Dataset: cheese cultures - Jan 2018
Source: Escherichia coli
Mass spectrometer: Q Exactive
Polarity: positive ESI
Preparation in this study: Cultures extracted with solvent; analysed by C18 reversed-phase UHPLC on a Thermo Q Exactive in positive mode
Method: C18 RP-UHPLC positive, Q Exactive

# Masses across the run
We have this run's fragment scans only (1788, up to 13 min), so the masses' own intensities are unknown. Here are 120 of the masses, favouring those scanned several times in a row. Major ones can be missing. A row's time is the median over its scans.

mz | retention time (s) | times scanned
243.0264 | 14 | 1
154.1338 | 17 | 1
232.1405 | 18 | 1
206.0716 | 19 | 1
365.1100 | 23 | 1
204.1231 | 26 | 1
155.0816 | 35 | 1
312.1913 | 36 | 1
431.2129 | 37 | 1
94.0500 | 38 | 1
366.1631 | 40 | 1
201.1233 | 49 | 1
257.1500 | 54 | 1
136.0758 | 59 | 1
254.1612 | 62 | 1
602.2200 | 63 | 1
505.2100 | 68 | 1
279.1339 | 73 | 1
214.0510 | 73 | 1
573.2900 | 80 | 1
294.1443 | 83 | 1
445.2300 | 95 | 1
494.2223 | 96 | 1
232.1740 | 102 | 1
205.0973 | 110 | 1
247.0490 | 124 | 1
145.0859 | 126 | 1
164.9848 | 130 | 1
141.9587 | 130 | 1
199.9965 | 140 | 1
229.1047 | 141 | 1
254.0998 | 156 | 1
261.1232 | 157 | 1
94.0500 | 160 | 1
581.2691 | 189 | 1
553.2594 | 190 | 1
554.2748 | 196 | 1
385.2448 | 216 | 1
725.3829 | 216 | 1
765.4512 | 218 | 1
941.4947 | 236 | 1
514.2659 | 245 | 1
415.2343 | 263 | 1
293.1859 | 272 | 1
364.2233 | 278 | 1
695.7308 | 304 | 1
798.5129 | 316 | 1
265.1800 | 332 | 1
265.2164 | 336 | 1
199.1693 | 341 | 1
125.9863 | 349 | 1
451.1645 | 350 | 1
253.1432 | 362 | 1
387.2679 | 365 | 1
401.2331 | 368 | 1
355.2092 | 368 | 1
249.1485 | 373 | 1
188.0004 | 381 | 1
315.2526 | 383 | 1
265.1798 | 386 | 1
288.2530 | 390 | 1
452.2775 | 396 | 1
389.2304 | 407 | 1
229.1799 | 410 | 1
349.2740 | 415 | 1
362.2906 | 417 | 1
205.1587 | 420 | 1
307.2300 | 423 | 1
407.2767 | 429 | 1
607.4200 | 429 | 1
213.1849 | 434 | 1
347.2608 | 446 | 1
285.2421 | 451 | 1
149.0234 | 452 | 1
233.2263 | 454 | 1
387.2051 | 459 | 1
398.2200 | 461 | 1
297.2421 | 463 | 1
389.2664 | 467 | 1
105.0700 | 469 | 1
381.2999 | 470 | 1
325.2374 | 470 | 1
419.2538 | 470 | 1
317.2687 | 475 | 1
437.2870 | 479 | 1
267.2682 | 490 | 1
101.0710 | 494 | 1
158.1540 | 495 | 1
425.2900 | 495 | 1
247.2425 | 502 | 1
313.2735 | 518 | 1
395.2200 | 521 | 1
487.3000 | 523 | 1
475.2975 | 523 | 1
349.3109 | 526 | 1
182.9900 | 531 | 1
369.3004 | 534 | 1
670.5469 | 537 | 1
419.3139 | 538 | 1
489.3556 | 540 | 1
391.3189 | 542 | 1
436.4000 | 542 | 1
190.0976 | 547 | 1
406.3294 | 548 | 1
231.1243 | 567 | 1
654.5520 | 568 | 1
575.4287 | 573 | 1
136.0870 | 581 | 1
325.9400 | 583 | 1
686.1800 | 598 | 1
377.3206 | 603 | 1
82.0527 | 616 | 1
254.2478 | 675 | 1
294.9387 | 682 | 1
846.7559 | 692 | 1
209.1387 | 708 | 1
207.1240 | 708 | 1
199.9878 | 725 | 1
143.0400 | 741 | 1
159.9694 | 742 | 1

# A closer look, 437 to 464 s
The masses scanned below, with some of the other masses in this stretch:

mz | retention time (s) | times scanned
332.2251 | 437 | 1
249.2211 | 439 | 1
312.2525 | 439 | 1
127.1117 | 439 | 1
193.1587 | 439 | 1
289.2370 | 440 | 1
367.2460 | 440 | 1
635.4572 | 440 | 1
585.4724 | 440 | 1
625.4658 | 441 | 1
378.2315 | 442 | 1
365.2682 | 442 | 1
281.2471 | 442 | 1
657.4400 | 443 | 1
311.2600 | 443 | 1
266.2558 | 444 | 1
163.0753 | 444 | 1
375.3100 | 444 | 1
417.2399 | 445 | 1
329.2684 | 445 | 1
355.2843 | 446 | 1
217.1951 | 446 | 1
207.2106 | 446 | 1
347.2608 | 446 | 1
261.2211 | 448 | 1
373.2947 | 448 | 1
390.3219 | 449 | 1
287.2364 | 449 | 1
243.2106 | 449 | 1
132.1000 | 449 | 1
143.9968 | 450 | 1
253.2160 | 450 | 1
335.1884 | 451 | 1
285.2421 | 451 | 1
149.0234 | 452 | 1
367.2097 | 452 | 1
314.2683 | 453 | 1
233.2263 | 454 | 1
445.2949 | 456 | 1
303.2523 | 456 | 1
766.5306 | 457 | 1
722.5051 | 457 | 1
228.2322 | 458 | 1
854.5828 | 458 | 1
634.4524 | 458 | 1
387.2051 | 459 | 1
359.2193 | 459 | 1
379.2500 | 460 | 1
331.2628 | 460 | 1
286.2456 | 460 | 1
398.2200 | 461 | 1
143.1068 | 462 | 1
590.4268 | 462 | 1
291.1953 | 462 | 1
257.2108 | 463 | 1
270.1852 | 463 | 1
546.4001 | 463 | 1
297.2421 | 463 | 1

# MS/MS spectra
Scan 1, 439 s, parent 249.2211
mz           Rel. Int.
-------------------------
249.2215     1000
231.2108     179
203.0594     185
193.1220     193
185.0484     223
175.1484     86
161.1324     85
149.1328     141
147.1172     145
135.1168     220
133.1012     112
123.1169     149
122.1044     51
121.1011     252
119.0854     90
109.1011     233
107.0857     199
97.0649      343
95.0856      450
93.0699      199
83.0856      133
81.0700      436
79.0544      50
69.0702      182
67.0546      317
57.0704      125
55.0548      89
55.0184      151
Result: Ion formula C17H29O+; adduct and structure open.
Assigned peaks: 249.2215 = C17H29O+ precursor | 231.2108 = C17H27+ | 175.1484 = C13H19+ | 161.1324 = C12H17+ | 149.1328 = C11H17+ | 147.1172 = C11H15+ | 135.1168 = C10H15+ | 133.1012 = C10H13+ | 123.1169 = C9H15+ | 121.1011 = C9H13+ | 119.0854 = C9H11+ | 109.1011 = C8H13+ | 107.0857 = C8H11+ | 97.0649 = C6H9O+ | 95.0856 = C7H11+ | 93.0699 = C7H9+ | 83.0856 = C6H11+ | 81.0700 = C6H9+ | 79.0544 = C6H7+ | 69.0702 = C5H9+ | 67.0546 = C5H7+ | 57.0704 = C4H9+ | 55.0548 = C4H7+ | 55.0184 = C3H3O+

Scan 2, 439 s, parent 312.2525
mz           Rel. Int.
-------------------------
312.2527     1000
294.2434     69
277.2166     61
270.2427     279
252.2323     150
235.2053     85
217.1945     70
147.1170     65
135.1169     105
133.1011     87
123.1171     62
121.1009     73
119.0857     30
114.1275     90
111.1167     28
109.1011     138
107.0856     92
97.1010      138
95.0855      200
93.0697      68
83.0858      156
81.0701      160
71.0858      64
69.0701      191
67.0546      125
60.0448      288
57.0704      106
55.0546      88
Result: Ion formula C18H34NO3+; adduct and structure open.
Assigned peaks: 312.2527 = C18H34NO3+ precursor | 294.2434 = C18H32NO2+ | 277.2166 = C18H29O2+ | 270.2427 = C16H32NO2+ | 252.2323 = C16H30NO+ | 235.2053 = C16H27O+ | 217.1945 = C16H25+ | 147.1170 = C11H15+ | 135.1169 = C10H15+ | 133.1011 = C10H13+ | 123.1171 = C9H15+ | 121.1009 = C9H13+ | 119.0857 = C9H11+ | 114.1275 = C7H16N+ | 111.1167 = C8H15+ | 109.1011 = C8H13+ | 107.0856 = C8H11+ | 97.1010 = C7H13+ | 95.0855 = C7H11+ | 93.0697 = C7H9+ | 83.0858 = C6H11+ | 81.0701 = C6H9+ | 71.0858 = C5H11+ | 69.0701 = C5H9+ | 67.0546 = C5H7+ | 60.0448 = C2H6NO+ | 57.0704 = C4H9+ | 55.0546 = C4H7+

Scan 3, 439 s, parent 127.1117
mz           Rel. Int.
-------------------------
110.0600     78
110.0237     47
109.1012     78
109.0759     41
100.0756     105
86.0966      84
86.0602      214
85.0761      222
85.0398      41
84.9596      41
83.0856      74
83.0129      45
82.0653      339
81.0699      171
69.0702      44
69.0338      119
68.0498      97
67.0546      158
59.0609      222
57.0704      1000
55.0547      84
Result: Ion formula C8H15O+; adduct and structure open.
Assigned peaks: 109.1012 = C8H13+ | 83.0856 = C6H11+ | 81.0699 = C6H9+ | 69.0702 = C5H9+ | 69.0338 = C4H5O+ | 67.0546 = C5H7+ | 57.0704 = C4H9+ | 55.0547 = C4H7+

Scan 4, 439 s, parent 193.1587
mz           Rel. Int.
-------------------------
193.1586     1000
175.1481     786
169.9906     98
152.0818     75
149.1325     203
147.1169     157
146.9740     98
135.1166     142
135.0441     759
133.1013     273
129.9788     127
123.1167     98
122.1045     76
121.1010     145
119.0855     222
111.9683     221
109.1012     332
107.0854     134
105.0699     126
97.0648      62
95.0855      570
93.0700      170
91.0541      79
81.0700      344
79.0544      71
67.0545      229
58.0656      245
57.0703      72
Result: Ion C13H21O+, likely [M+H]+ of C13H20O; structure open.
Assigned peaks: 193.1586 = C13H21O+ precursor | 175.1481 = C13H19+ | 149.1325 = C11H17+ | 147.1169 = C11H15+ | 135.1166 = C10H15+ | 133.1013 = C10H13+ | 123.1167 = C9H15+ | 121.1010 = C9H13+ | 119.0855 = C9H11+ | 109.1012 = C8H13+ | 107.0854 = C8H11+ | 105.0699 = C8H9+ | 97.0648 = C6H9O+ | 95.0855 = C7H11+ | 93.0700 = C7H9+ | 91.0541 = C7H7+ | 81.0700 = C6H9+ | 79.0544 = C6H7+ | 67.0545 = C5H7+ | 57.0703 = C4H9+

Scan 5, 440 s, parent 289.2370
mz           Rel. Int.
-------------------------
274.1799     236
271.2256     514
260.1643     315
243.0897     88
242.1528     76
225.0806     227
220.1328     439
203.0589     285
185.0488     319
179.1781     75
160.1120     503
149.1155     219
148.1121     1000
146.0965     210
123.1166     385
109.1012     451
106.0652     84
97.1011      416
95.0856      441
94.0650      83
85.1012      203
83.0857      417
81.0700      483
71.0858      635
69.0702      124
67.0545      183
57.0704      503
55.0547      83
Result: Ion formula C16H33O4+; adduct and structure open. Class: Glycerolipids.
Assigned peaks: 271.2256 = C16H31O3+ | 123.1166 = C9H15+ | 109.1012 = C8H13+ | 97.1011 = C7H13+ | 95.0856 = C7H11+ | 85.1012 = C6H13+ | 83.0857 = C6H11+ | 81.0700 = C6H9+ | 71.0858 = C5H11+ | 69.0702 = C5H9+ | 67.0545 = C5H7+ | 57.0704 = C4H9+ | 55.0547 = C4H7+

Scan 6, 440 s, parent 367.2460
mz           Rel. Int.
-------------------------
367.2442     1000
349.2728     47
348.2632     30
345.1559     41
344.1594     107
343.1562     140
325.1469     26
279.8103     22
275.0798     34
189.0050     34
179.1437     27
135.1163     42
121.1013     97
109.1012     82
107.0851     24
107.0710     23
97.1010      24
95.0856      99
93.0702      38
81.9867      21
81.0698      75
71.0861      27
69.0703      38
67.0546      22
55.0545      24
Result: Tentative composition C19H36NaO5+. Another ion of the same compound would help confirm this.
Assigned peaks: 367.2442 = C19H36NaO5+ precursor | 179.1437 = C12H19O+ | 135.1163 = C10H15+ | 121.1013 = C9H13+ | 109.1012 = C8H13+ | 107.0851 = C8H11+ | 107.0710 = C4H11O3+ | 97.1010 = C7H13+ | 95.0856 = C7H11+ | 93.0702 = C7H9+ | 81.0698 = C6H9+ | 71.0861 = C5H11+ | 69.0703 = C5H9+ | 67.0546 = C5H7+ | 55.0545 = C4H7+

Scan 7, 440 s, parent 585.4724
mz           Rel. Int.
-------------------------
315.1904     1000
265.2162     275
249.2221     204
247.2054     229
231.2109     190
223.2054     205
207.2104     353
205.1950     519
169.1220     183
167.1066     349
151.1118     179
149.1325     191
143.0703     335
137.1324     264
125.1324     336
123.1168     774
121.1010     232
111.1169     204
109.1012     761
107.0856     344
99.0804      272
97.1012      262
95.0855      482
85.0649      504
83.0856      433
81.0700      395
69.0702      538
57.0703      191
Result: Fragments with one fitting formula: 151.1118 C10H15O+, 149.1325 C11H17+, 143.0703 C7H11O3+, 137.1324 C10H17+, 125.1324 C9H17+, 123.1168 C9H15+, 121.1010 C9H13+, 111.1169 C8H15+, 109.1012 C8H13+, 107.0856 C8H11+, 99.0804 C6H11O+, 97.1012 C7H13+, 95.0855 C7H11+, 85.0649 C5H9O+, 83.0856 C6H11+, 81.0700 C6H9+, 69.0702 C5H9+, 57.0703 C4H9+.

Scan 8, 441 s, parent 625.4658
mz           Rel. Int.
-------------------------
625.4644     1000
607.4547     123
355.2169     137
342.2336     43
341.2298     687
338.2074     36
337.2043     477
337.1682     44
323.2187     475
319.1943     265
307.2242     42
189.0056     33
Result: Mass differences fit H2O to 607.4547. Tentative formulas, best first: C35H62N4NaO4+, score 0.11.

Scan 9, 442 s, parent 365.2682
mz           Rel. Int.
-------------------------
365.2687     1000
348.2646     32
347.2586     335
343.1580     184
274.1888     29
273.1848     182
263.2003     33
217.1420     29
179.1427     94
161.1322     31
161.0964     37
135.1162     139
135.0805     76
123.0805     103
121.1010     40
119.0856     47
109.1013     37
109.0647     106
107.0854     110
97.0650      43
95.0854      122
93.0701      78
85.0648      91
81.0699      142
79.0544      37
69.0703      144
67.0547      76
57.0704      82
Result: Ion formula C22H37O4+; adduct and structure open.
Assigned peaks: 365.2687 = C22H37O4+ precursor | 347.2586 = C22H35O3+ | 263.2003 = C17H27O2+ | 179.1427 = C12H19O+ | 161.1322 = C12H17+ | 161.0964 = C11H13O+ | 135.1162 = C10H15+ | 135.0805 = C9H11O+ | 123.0805 = C8H11O+ | 121.1010 = C9H13+ | 119.0856 = C9H11+ | 109.1013 = C8H13+ | 109.0647 = C7H9O+ | 107.0854 = C8H11+ | 97.0650 = C6H9O+ | 95.0854 = C7H11+ | 93.0701 = C7H9+ | 85.0648 = C5H9O+ | 81.0699 = C6H9+ | 79.0544 = C6H7+ | 69.0703 = C5H9+ | 67.0547 = C5H7+ | 57.0704 = C4H9+

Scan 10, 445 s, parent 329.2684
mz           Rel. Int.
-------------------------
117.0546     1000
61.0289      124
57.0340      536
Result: Ion C19H37O4+, likely [M+H]+ of C19H36O4; structure open.
Assigned peaks: 117.0546 = C5H9O3+ | 61.0289 = C2H5O2+ | 57.0340 = C3H5O+

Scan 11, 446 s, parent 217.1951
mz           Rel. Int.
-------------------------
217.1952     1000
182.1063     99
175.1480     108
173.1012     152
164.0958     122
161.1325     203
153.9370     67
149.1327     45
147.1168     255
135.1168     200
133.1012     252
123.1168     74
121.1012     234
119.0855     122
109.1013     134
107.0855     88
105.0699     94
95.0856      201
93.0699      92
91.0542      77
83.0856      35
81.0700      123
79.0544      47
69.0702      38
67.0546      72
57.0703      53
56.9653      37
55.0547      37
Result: Ion formula C16H25+; adduct and structure open.
Assigned peaks: 217.1952 = C16H25+ precursor | 175.1480 = C13H19+ | 161.1325 = C12H17+ | 149.1327 = C11H17+ | 147.1168 = C11H15+ | 135.1168 = C10H15+ | 133.1012 = C10H13+ | 123.1168 = C9H15+ | 121.1012 = C9H13+ | 119.0855 = C9H11+ | 109.1013 = C8H13+ | 107.0855 = C8H11+ | 105.0699 = C8H9+ | 95.0856 = C7H11+ | 93.0699 = C7H9+ | 91.0542 = C7H7+ | 83.0856 = C6H11+ | 81.0700 = C6H9+ | 79.0544 = C6H7+ | 69.0702 = C5H9+ | 67.0546 = C5H7+ | 57.0703 = C4H9+ | 55.0547 = C4H7+

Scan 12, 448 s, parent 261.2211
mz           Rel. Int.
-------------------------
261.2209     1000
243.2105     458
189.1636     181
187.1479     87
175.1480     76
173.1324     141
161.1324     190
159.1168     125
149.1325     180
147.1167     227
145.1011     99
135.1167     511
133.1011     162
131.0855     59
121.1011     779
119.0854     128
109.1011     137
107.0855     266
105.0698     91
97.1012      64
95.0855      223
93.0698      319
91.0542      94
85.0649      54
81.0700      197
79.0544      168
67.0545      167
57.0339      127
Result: Ion formula C18H29O+; adduct and structure open.
Assigned peaks: 261.2209 = C18H29O+ precursor | 243.2105 = C18H27+ | 189.1636 = C14H21+ | 187.1479 = C14H19+ | 175.1480 = C13H19+ | 173.1324 = C13H17+ | 161.1324 = C12H17+ | 159.1168 = C12H15+ | 149.1325 = C11H17+ | 147.1167 = C11H15+ | 145.1011 = C11H13+ | 135.1167 = C10H15+ | 133.1011 = C10H13+ | 131.0855 = C10H11+ | 121.1011 = C9H13+ | 119.0854 = C9H11+ | 109.1011 = C8H13+ | 107.0855 = C8H11+ | 105.0698 = C8H9+ | 97.1012 = C7H13+ | 95.0855 = C7H11+ | 93.0698 = C7H9+ | 91.0542 = C7H7+ | 85.0649 = C5H9O+ | 81.0700 = C6H9+ | 79.0544 = C6H7+ | 67.0545 = C5H7+ | 57.0339 = C3H5O+

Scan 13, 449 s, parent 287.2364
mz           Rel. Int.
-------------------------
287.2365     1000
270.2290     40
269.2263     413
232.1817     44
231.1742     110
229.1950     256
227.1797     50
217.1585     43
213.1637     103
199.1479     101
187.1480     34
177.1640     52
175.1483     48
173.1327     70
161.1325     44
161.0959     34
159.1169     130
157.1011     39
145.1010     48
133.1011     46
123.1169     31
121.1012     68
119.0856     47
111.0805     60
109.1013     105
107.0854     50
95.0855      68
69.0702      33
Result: Ion formula C20H31O+; adduct and structure open.
Assigned peaks: 287.2365 = C20H31O+ precursor | 269.2263 = C20H29+ | 232.1817 = C16H24O+• | 231.1742 = C16H23O+ | 229.1950 = C17H25+ | 227.1797 = C17H23+ | 217.1585 = C15H21O+ | 213.1637 = C16H21+ | 199.1479 = C15H19+ | 187.1480 = C14H19+ | 177.1640 = C13H21+ | 175.1483 = C13H19+ | 173.1327 = C13H17+ | 161.1325 = C12H17+ | 161.0959 = C11H13O+ | 159.1169 = C12H15+ | 157.1011 = C12H13+ | 145.1010 = C11H13+ | 133.1011 = C10H13+ | 123.1169 = C9H15+ | 121.1012 = C9H13+ | 119.0856 = C9H11+ | 111.0805 = C7H11O+ | 109.1013 = C8H13+ | 107.0854 = C8H11+ | 95.0855 = C7H11+ | 69.0702 = C5H9+

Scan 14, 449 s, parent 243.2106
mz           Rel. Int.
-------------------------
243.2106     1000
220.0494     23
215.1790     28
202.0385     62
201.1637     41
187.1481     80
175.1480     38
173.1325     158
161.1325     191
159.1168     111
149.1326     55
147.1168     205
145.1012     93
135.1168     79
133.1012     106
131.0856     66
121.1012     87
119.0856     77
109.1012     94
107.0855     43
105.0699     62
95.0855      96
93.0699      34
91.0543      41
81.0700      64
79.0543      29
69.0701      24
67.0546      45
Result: Ion formula C18H27+; adduct and structure open.
Assigned peaks: 243.2106 = C18H27+ precursor | 215.1790 = C16H23+ | 201.1637 = C15H21+ | 187.1481 = C14H19+ | 175.1480 = C13H19+ | 173.1325 = C13H17+ | 161.1325 = C12H17+ | 159.1168 = C12H15+ | 149.1326 = C11H17+ | 147.1168 = C11H15+ | 145.1012 = C11H13+ | 135.1168 = C10H15+ | 133.1012 = C10H13+ | 131.0856 = C10H11+ | 121.1012 = C9H13+ | 119.0856 = C9H11+ | 109.1012 = C8H13+ | 107.0855 = C8H11+ | 105.0699 = C8H9+ | 95.0855 = C7H11+ | 93.0699 = C7H9+ | 91.0543 = C7H7+ | 81.0700 = C6H9+ | 79.0543 = C6H7+ | 69.0701 = C5H9+ | 67.0546 = C5H7+

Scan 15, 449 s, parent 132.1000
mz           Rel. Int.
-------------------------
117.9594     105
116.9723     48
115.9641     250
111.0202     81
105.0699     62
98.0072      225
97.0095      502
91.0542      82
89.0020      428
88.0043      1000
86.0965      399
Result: Fragments with one fitting formula: 86.0965 C5H12N+. Possible markers: 86.0965 (leucine or isoleucine immonium).

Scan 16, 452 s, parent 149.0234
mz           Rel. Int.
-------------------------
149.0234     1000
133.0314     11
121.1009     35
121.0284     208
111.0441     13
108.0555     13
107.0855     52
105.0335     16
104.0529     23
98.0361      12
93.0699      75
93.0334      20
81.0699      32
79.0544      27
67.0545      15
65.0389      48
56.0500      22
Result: Ion formula C8H5O3+; adduct and structure open.

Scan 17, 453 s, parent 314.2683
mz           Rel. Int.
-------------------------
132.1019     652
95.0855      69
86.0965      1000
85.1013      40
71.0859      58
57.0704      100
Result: Ion C18H36NO3+, likely [M+H]+ of C18H35NO3; structure open.
Assigned peaks: 132.1019 = C6H14NO2+ | 95.0855 = C7H11+ | 86.0965 = C5H12N+ | 85.1013 = C6H13+ | 71.0859 = C5H11+ | 57.0704 = C4H9+

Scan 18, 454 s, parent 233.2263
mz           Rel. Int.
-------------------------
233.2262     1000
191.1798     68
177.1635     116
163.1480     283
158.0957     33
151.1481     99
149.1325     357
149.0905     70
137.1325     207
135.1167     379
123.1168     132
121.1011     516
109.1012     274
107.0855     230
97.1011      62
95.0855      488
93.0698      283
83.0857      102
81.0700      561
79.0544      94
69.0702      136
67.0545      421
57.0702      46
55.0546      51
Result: Ion formula C17H29+; adduct and structure open.
Assigned peaks: 233.2262 = C17H29+ precursor | 191.1798 = C14H23+ | 177.1635 = C13H21+ | 163.1480 = C12H19+ | 151.1481 = C11H19+ | 149.1325 = C11H17+ | 137.1325 = C10H17+ | 135.1167 = C10H15+ | 123.1168 = C9H15+ | 121.1011 = C9H13+ | 109.1012 = C8H13+ | 107.0855 = C8H11+ | 97.1011 = C7H13+ | 95.0855 = C7H11+ | 93.0698 = C7H9+ | 83.0857 = C6H11+ | 81.0700 = C6H9+ | 79.0544 = C6H7+ | 69.0702 = C5H9+ | 67.0545 = C5H7+ | 57.0702 = C4H9+ | 55.0546 = C4H7+

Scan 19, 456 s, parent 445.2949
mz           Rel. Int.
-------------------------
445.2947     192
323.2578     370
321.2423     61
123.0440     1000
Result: C27H41O5+ fits the precursor's mass; [M+H]+ of C27H40O5. Structure not assigned.
Assigned peaks: 445.2947 = C27H41O5+ precursor | 323.2578 = C20H35O3+ | 321.2423 = C20H33O3+ | 123.0440 = C7H7O2+

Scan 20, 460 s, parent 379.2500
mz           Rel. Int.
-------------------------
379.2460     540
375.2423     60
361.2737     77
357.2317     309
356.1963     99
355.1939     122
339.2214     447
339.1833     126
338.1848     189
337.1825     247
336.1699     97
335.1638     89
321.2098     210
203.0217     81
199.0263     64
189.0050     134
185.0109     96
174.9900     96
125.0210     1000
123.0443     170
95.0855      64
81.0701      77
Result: Fragments with one fitting formula: 123.0443 C7H7O2+, 95.0855 C7H11+, 81.0701 C6H9+.

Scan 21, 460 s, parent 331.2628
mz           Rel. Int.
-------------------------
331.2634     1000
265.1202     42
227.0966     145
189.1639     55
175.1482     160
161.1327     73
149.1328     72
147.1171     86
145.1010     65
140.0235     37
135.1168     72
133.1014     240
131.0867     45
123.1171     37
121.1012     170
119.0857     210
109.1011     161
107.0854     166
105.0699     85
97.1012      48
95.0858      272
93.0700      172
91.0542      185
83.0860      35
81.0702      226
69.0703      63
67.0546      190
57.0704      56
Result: Tentatively the lipid FA 22:4;O (C22H36O3, [M+H-H2O]+).
Assigned peaks: 331.2634 = C22H35O2+ precursor | 189.1639 = C14H21+ | 175.1482 = C13H19+ | 161.1327 = C12H17+ | 149.1328 = C11H17+ | 147.1171 = C11H15+ | 145.1010 = C11H13+ | 135.1168 = C10H15+ | 133.1014 = C10H13+ | 123.1171 = C9H15+ | 121.1012 = C9H13+ | 119.0857 = C9H11+ | 109.1011 = C8H13+ | 107.0854 = C8H11+ | 105.0699 = C8H9+ | 97.1012 = C7H13+ | 95.0858 = C7H11+ | 93.0700 = C7H9+ | 91.0542 = C7H7+ | 83.0860 = C6H11+ | 81.0702 = C6H9+ | 69.0703 = C5H9+ | 67.0546 = C5H7+ | 57.0704 = C4H9+

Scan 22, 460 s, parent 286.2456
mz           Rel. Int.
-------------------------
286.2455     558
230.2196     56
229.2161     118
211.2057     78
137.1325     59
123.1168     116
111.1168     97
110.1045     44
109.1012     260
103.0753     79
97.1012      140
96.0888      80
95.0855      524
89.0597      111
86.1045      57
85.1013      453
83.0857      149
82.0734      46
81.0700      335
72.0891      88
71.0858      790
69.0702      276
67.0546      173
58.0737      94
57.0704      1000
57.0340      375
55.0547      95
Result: Ion formula C17H33O3+; adduct and structure open. What was isolated is the M+1 isotope of that ion.

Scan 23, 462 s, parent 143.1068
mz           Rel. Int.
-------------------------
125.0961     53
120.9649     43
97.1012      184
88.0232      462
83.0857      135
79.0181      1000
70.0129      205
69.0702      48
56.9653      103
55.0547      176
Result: Ion C8H15O2+, likely [M+H]+ of C8H14O2; structure open. Some main peaks are unassigned, so the spectrum may be mixed.

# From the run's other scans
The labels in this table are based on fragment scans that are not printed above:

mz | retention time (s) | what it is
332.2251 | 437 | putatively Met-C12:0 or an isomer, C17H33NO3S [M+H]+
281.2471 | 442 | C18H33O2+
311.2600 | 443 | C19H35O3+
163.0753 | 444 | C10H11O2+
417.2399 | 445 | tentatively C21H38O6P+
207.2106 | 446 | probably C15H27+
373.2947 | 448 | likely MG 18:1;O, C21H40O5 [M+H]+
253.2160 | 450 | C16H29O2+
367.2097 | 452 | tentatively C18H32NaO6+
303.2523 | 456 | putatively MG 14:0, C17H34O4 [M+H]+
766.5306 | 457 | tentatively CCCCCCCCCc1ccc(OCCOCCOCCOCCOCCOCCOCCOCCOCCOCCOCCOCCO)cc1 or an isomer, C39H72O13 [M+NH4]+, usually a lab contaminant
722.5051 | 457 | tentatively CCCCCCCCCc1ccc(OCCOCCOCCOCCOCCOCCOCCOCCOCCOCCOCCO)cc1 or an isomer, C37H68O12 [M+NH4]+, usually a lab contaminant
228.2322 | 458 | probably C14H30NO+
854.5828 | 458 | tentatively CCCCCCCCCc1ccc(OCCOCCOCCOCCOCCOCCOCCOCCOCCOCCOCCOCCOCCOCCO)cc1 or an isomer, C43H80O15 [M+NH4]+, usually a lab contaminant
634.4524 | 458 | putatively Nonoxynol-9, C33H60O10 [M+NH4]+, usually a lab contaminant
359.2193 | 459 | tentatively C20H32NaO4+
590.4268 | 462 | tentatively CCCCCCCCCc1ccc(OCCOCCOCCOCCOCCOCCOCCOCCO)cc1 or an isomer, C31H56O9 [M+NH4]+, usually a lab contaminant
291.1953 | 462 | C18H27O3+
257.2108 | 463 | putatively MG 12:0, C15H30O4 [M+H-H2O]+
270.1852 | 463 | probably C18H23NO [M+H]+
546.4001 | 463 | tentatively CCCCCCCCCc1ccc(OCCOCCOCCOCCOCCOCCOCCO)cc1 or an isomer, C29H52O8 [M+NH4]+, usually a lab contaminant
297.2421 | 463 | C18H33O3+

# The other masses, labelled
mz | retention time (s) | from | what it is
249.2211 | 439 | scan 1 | C17H29O+
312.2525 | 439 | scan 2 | C18H34NO3+
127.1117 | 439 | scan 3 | C8H15O+
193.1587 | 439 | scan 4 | probably C13H20O [M+H]+
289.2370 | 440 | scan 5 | C16H33O4+
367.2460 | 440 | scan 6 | tentatively C19H36NaO5+
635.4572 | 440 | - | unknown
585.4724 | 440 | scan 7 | unknown
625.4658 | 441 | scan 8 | unknown
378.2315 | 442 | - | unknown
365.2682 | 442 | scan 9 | C22H37O4+
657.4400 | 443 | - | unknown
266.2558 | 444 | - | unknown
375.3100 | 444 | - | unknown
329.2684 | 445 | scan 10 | probably C19H36O4 [M+H]+
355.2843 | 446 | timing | probably [M+H-H2O]+ of the molecule that gives 373.2947 (likely MG 18:1;O)
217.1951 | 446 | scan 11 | C16H25+
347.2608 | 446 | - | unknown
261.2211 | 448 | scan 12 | C18H29O+
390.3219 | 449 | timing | probably [M+NH4]+ of the molecule that gives 373.2947 (likely MG 18:1;O)
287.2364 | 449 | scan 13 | C20H31O+
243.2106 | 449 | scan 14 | C18H27+
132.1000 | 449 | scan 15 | unknown
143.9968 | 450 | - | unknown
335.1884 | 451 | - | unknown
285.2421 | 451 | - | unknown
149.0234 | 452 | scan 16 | probably C8H5O3+
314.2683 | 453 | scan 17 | probably C18H35NO3 [M+H]+
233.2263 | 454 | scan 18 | C17H29+
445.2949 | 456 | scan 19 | probably C27H40O5 [M+H]+
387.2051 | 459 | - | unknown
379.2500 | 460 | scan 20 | unknown
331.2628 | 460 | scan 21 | tentatively FA 22:4;O, C22H36O3 [M+H-H2O]+
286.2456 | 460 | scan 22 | perhaps an isotope peak of C17H33O3+
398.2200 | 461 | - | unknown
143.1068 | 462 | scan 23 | probably C8H14O2 [M+H]+ (the spectrum may be mixed)

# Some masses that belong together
- At 448 s, 3 masses probably come from one molecule, likely MG 18:1;O (C21H40O5): 373.2947 [M+H]+, 390.3219 [M+NH4]+ and 355.2843 [M+H-H2O]+.